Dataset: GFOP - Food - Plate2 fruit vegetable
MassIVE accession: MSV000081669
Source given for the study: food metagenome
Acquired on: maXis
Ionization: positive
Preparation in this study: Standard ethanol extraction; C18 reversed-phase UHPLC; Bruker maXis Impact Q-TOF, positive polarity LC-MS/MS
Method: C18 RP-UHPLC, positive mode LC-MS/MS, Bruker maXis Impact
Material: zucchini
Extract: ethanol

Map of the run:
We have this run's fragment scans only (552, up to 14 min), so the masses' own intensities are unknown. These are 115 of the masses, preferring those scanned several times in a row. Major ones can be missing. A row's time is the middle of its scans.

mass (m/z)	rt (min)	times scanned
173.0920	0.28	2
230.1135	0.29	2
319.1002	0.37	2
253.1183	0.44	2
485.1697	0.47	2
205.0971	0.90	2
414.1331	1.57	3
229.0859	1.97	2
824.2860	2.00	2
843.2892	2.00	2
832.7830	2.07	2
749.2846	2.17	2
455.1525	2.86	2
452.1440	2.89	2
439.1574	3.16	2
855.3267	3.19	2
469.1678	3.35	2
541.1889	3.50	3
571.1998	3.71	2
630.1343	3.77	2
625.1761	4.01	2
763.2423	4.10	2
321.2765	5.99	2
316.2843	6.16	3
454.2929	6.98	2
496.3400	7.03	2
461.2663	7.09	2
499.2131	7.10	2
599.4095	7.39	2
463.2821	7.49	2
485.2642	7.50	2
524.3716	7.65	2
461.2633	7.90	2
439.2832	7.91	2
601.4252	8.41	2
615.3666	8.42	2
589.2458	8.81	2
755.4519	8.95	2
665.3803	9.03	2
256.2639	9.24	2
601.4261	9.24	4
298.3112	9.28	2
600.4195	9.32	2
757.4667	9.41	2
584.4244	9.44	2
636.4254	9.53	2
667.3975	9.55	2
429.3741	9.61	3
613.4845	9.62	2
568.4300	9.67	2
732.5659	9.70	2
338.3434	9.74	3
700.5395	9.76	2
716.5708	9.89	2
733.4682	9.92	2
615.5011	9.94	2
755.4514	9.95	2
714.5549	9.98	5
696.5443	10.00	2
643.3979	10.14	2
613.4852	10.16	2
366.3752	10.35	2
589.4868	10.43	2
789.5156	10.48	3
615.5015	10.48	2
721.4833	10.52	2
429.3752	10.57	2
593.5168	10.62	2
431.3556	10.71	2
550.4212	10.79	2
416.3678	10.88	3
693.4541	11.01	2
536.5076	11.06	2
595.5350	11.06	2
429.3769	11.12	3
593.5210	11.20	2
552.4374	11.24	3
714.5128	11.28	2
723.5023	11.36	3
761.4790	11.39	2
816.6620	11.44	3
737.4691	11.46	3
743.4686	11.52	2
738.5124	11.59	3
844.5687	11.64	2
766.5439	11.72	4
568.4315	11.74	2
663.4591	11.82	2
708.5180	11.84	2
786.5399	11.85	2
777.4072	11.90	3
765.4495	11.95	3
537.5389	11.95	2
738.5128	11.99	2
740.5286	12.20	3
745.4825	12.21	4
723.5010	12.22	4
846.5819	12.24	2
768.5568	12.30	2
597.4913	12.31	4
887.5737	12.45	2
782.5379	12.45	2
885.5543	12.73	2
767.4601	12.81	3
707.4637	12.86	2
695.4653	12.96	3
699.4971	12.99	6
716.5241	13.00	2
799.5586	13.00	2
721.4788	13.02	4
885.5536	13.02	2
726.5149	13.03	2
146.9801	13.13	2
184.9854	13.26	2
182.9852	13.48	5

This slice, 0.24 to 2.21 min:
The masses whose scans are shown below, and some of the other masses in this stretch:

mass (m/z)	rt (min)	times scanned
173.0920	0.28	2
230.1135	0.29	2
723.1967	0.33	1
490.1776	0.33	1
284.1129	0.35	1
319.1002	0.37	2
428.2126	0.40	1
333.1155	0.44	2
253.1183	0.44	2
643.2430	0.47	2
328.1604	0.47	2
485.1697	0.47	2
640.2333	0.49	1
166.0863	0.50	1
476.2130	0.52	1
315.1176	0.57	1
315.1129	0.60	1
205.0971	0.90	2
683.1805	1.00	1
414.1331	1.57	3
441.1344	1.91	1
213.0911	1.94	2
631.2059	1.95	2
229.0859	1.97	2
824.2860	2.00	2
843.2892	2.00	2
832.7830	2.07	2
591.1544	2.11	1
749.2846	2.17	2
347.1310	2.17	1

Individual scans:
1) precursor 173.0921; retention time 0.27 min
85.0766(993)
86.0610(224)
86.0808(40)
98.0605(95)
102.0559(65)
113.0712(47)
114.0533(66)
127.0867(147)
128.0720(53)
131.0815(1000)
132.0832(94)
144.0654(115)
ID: C7H13N2O3+; most likely C7H12N2O3 as [M+H]+. No structure assigned. Likely class: Carboxylic acids and derivatives.
Peak formulas, by exact mass: 85.0766 C4H9N2+; 86.0610 C4H8NO+; 98.0605 C5H8NO+; 102.0559 C4H8NO2+; 113.0712 C5H9N2O+; 127.0867 C6H11N2O+; 131.0815 C5H11N2O2+; 144.0654 C6H10NO3+
Chance of each structure for C7H12N2O3 [M+H]+: 0.12 CC(=O)NC1(C(=O)O)CCNC1 (in silico); 0.88 something else

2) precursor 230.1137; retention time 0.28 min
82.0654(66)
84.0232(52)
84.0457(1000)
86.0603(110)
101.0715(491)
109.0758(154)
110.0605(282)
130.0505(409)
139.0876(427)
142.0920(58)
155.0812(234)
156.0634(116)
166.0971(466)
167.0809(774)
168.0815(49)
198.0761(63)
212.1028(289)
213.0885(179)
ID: C9H16N3O4+; most likely C9H15N3O4 as [M+H]+. No structure assigned. Likely class: Carboxylic acids and derivatives.
Peak formulas, by exact mass: 82.0654 C5H8N+; 86.0603 C4H8NO+; 101.0715 C4H9N2O+; 109.0758 C6H9N2+; 110.0605 C6H8NO+; 130.0505 C5H8NO3+; 139.0876 C7H11N2O+; 155.0812 C7H11N2O2+; 166.0971 C8H12N3O+; 167.0809 C8H11N2O2+; 212.1028 C9H14N3O3+; 213.0885 C9H13N2O4+

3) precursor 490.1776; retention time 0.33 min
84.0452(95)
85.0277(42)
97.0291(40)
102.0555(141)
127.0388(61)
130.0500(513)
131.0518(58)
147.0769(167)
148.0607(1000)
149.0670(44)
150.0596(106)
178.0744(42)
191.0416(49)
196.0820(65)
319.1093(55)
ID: Reads as magnesium adduct ion (MgC17H30N4O11+).

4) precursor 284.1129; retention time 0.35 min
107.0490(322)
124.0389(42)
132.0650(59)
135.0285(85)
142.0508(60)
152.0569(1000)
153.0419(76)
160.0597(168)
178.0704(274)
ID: Tentative composition C13H18NO6+. Much of the strong signal is not assigned to this ion.

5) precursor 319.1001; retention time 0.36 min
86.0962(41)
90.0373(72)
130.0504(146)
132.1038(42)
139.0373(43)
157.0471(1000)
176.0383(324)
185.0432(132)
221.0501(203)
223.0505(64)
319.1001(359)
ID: Losses from the precursor: C6H10O5 to 157.0471. By mass alone: 130.0504 C5H8NO3+.

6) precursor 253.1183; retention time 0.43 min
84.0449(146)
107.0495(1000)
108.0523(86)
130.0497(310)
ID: [M+H]+ of C12H16N2O4; a weak lead is NC(CCC(=O)NCc1ccccc1O)C(=O)O or something close to it. Likely class: Carboxylic acids and derivatives.
Peak formulas, by exact mass: 84.0449 C4H6NO+; 107.0495 C7H7O+; 130.0497 C5H8NO3+

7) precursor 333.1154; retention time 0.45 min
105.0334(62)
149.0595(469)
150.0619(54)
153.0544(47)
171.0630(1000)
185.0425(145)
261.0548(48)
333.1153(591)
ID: C12H22NaO9+; most likely C12H22O9 as [M+Na]+. No structure assigned.
Peak formulas, by exact mass: 105.0334 C7H5O+; 149.0595 C9H9O2+; 153.0544 C8H9O3+; 171.0630 C6H12NaO4+; 185.0425 C6H10NaO5+; 333.1153 C12H22NaO9+ precursor

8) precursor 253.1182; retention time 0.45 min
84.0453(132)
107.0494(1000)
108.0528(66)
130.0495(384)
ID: [M+H]+ of C12H16N2O4; a weak lead is NC(CCC(=O)NCc1ccccc1O)C(=O)O or something close to it. Likely class: Carboxylic acids and derivatives.
Peak formulas, by exact mass: 84.0453 C4H6NO+; 107.0494 C7H7O+; 130.0495 C5H8NO3+

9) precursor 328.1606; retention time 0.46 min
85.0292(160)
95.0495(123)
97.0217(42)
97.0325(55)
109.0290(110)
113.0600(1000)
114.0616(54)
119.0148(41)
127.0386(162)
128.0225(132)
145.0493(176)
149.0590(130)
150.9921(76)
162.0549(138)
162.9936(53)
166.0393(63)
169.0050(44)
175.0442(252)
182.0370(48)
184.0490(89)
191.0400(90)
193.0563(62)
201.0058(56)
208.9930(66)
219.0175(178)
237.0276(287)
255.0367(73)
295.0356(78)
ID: Elutes with scan 7, and together they fit one molecule, C12H22O9, as [M+Na]+ there and [M+NH4]+ here. The ion is then C12H26NO9+.
Peak formulas, by exact mass: 85.0292 C4H5O2+; 95.0495 C6H7O+; 109.0290 C6H5O2+; 113.0600 C6H9O2+; 127.0386 C6H7O3+; 145.0493 C6H9O4+; 149.0590 C9H9O2+; 162.0549 C9H8NO2+

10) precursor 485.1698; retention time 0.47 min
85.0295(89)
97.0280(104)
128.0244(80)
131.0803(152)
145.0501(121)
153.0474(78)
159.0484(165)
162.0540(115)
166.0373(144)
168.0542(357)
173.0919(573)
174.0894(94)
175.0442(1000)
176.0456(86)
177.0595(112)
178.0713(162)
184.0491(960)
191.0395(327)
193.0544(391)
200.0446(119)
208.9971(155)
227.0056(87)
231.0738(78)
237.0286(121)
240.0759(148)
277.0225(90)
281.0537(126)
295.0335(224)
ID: By mass alone: 173.0919 C7H13N2O3+, 85.0295 C4H5O2+.

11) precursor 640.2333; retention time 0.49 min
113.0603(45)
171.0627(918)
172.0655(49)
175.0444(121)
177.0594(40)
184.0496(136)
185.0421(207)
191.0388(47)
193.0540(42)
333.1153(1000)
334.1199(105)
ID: Tentative composition C31H28F2N11O3+.
Peak formulas, by exact mass: 113.0603 C6H9O2+; 193.0540 C5H7F2N4O2+

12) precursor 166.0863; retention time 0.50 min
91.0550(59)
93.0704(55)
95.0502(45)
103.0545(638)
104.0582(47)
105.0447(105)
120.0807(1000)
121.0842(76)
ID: [M+H]+ of Phenylalanine (C9H11NO2); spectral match. NC(Cc1ccccc1)C(=O)O. Belongs to Carboxylic acids and derivatives.
Peak formulas, by exact mass: 91.0550 C7H7+ benzyl/tropylium; 93.0704 C7H9+; 95.0502 C6H7O+; 103.0545 C8H7+; 120.0807 C8H10N+ phenylalanine immonium

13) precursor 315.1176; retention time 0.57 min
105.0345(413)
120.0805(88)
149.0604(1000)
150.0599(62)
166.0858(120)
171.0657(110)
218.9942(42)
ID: Candidate ion formulas, none certain: C13H19N2O7+, score 0.23. By mass alone: 120.0805 C8H10N+.

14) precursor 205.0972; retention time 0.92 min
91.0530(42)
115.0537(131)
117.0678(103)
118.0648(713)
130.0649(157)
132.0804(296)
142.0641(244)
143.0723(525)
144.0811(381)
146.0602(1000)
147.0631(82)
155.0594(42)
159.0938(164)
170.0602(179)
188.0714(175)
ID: C11H12N2O2, seen as [M+H]+. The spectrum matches Tryptophan, c1[nH]c2ccccc2c1CC(N)C(=O)O (MSI level 2). Compound class: Organoheterocyclic compounds / Indoles and derivatives.
Peak formulas, by exact mass: 115.0537 C9H7+; 118.0648 C8H8N+; 130.0649 C9H8N+ indolylmethyl (quinolinium); 132.0804 C9H10N+; 143.0723 C10H9N+•; 144.0811 C10H10N+; 146.0602 C9H8NO+; 170.0602 C11H8NO+; 188.0714 C11H10NO2+

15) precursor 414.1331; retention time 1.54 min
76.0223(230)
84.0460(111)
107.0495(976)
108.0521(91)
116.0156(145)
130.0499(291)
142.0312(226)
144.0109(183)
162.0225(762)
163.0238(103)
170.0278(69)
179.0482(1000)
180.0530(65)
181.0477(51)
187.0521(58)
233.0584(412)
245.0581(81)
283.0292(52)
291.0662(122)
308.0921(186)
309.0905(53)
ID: [M+H]+ of C17H23N3O7S; a weak lead is S-(4-Hydroxybenzyl)glutathione, NC(CCC(=O)NC(CSCc1ccc(O)cc1)C(=O)NCC(=O)O)C(=O)O or something close to it. Likely class: Carboxylic acids and derivatives.
Peak formulas, by exact mass: 76.0223 C2H6NS+; 107.0495 C7H7O+; 130.0499 C5H8NO3+; 144.0109 C5H6NO2S+; 162.0225 C5H8NO3S+; 170.0278 C7H8NO2S+; 179.0482 C5H11N2O3S+; 233.0584 C8H13N2O4S+; 245.0581 C9H13N2O4S+; 283.0292 C12H11O6S+; 291.0662 C10H15N2O6S+; 308.0921 C10H18N3O6S+; 309.0905 C14H17N2O4S+
Chance of each structure for C17H23N3O7S [M+H]+: 0.16 S-(4-Hydroxybenzyl)glutathione, NC(CCC(=O)NC(CSCc1ccc(O)cc1)C(=O)NCC(=O)O)C(=O)O; 0.03 NC(CCC(=O)NC(CSCc1ccccc1O)C(=O)NCC(=O)O)C(=O)O; 0.81 something else

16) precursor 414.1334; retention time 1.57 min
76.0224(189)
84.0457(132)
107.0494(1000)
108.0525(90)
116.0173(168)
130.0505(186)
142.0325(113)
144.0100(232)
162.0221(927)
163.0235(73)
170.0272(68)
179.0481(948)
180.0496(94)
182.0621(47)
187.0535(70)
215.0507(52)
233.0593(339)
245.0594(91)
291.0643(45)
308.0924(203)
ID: [M+H]+ of C17H23N3O7S; a weak lead is S-(4-Hydroxybenzyl)glutathione, NC(CCC(=O)NC(CSCc1ccc(O)cc1)C(=O)NCC(=O)O)C(=O)O or something close to it. Likely class: Carboxylic acids and derivatives.
Peak formulas, by exact mass: 76.0224 C2H6NS+; 107.0494 C7H7O+; 116.0173 C4H6NOS+; 130.0505 C5H8NO3+; 142.0325 C6H8NOS+; 162.0221 C5H8NO3S+; 170.0272 C7H8NO2S+; 245.0594 C9H13N2O4S+; 291.0643 C10H15N2O6S+; 308.0924 C10H18N3O6S+
Chance of each structure for C17H23N3O7S [M+H]+: 0.16 S-(4-Hydroxybenzyl)glutathione, NC(CCC(=O)NC(CSCc1ccc(O)cc1)C(=O)NCC(=O)O)C(=O)O; 0.03 NC(CCC(=O)NC(CSCc1ccccc1O)C(=O)NCC(=O)O)C(=O)O; 0.81 something else

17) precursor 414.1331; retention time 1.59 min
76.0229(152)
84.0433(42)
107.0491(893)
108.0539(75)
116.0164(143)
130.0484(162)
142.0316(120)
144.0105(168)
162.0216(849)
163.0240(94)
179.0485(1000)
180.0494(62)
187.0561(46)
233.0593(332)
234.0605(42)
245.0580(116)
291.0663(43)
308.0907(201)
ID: [M+H]+ of C17H23N3O7S; a weak lead is S-(4-Hydroxybenzyl)glutathione, NC(CCC(=O)NC(CSCc1ccc(O)cc1)C(=O)NCC(=O)O)C(=O)O or something close to it. Likely class: Carboxylic acids and derivatives.
Peak formulas, by exact mass: 107.0491 C7H7O+; 116.0164 C4H6NOS+; 142.0316 C6H8NOS+; 162.0216 C5H8NO3S+; 187.0561 C3H11N2O7+; 245.0580 C9H13N2O4S+; 291.0663 C10H15N2O6S+; 308.0907 C10H18N3O6S+
Chance of each structure for C17H23N3O7S [M+H]+: 0.16 S-(4-Hydroxybenzyl)glutathione, NC(CCC(=O)NC(CSCc1ccc(O)cc1)C(=O)NCC(=O)O)C(=O)O; 0.03 NC(CCC(=O)NC(CSCc1ccccc1O)C(=O)NCC(=O)O)C(=O)O; 0.81 something else

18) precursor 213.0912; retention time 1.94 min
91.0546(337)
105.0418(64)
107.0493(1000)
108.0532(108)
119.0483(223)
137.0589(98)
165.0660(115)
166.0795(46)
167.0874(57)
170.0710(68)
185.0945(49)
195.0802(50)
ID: Tentative composition C14H13O2+. The call may need more than this one scan.
Peak formulas, by exact mass: 91.0546 C7H7+; 107.0493 C7H7O+; 137.0589 C8H9O2+; 195.0802 C14H11O+

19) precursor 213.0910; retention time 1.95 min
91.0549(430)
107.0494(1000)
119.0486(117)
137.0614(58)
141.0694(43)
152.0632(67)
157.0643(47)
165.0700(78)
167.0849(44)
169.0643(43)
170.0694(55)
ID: Ion formula C14H13O2+; adduct and structure open.
Peak formulas, by exact mass: 91.0549 C7H7+; 107.0494 C7H7O+; 119.0486 C8H7O+; 141.0694 C11H9+; 157.0643 C11H9O+; 165.0700 C13H9+; 167.0849 C13H11+; 169.0643 C12H9O+

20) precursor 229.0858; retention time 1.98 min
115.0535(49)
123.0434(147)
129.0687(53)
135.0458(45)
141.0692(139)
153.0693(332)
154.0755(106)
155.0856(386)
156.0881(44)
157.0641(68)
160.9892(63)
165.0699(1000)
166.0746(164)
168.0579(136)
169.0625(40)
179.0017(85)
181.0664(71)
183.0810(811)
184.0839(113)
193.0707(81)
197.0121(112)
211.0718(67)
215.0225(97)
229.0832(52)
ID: C14H13O3+; most likely C14H12O3 as [M+H]+. No structure assigned.
Peak formulas, by exact mass: 115.0535 C9H7+; 123.0434 C7H7O2+; 141.0692 C11H9+; 153.0693 C12H9+; 155.0856 C12H11+; 157.0641 C11H9O+; 165.0699 C13H9+; 168.0579 C12H8O+•; 183.0810 C13H11O+

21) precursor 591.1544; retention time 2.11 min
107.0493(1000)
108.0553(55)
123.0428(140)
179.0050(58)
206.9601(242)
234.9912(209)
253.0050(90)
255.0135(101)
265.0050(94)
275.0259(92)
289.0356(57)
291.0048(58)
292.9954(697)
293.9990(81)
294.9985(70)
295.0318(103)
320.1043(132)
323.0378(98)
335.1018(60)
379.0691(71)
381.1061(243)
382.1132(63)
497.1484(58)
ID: Candidate ion formulas, none certain: C18H32N4O16P+, score 0.26.

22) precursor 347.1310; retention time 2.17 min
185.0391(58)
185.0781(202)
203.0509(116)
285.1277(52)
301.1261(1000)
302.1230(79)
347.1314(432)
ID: C13H24NaO9+; most likely C13H24O9 as [M+Na]+. No structure assigned.
Peak formulas, by exact mass: 185.0781 C7H14NaO4+; 301.1261 C12H22NaO7+; 347.1314 C13H24NaO9+ precursor
Chance of each structure for C13H24O9 [M+Na]+: 0.11 O=C(O)C(O)CCCCCOC1OC(CO)C(O)C(O)C1O (in silico); 0.89 something else

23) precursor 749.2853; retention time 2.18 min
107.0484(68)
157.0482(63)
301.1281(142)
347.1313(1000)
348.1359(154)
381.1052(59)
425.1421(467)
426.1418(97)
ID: Candidate ion formulas, none certain: C27H50N4O18P+, score 0.23.

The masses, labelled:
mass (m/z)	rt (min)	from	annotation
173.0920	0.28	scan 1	probably C7H12N2O3 [M+H]+
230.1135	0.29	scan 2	probably C9H15N3O4 [M+H]+
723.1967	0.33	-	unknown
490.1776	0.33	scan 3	probably a magnesium adduct ion
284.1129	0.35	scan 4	tentatively C13H18NO6+ (the spectrum may be mixed)
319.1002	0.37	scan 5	unknown
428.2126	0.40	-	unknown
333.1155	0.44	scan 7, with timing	probably [M+Na]+ of the molecule that gives 328.1604 (C12H22O9)
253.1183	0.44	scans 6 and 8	tentatively NC(CCC(=O)NCc1ccccc1O)C(=O)O or an isomer, C12H16N2O4 [M+H]+
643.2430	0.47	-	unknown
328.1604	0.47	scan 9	probably C12H22O9 [M+NH4]+
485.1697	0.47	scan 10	unknown
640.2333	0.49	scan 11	tentatively C31H28F2N11O3+
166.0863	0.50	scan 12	putatively Phenylalanine, C9H11NO2 [M+H]+
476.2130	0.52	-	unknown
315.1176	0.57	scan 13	unknown
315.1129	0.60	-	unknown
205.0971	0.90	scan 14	putatively Tryptophan, C11H12N2O2 [M+H]+
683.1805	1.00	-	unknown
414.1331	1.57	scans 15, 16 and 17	tentatively S-(4-Hydroxybenzyl)glutathione or an isomer, C17H23N3O7S [M+H]+
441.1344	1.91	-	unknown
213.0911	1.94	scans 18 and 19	tentatively C14H13O2+
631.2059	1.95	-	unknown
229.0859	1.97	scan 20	probably C14H12O3 [M+H]+
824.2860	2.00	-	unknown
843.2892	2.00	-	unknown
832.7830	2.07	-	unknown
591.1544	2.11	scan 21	unknown
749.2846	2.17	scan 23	unknown
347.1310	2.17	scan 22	probably C13H24O9 [M+Na]+

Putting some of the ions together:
- At 0.47 min, 2 masses probably come from one molecule, C12H22O9: 328.1604 [M+NH4]+ and 333.1155 [M+Na]+.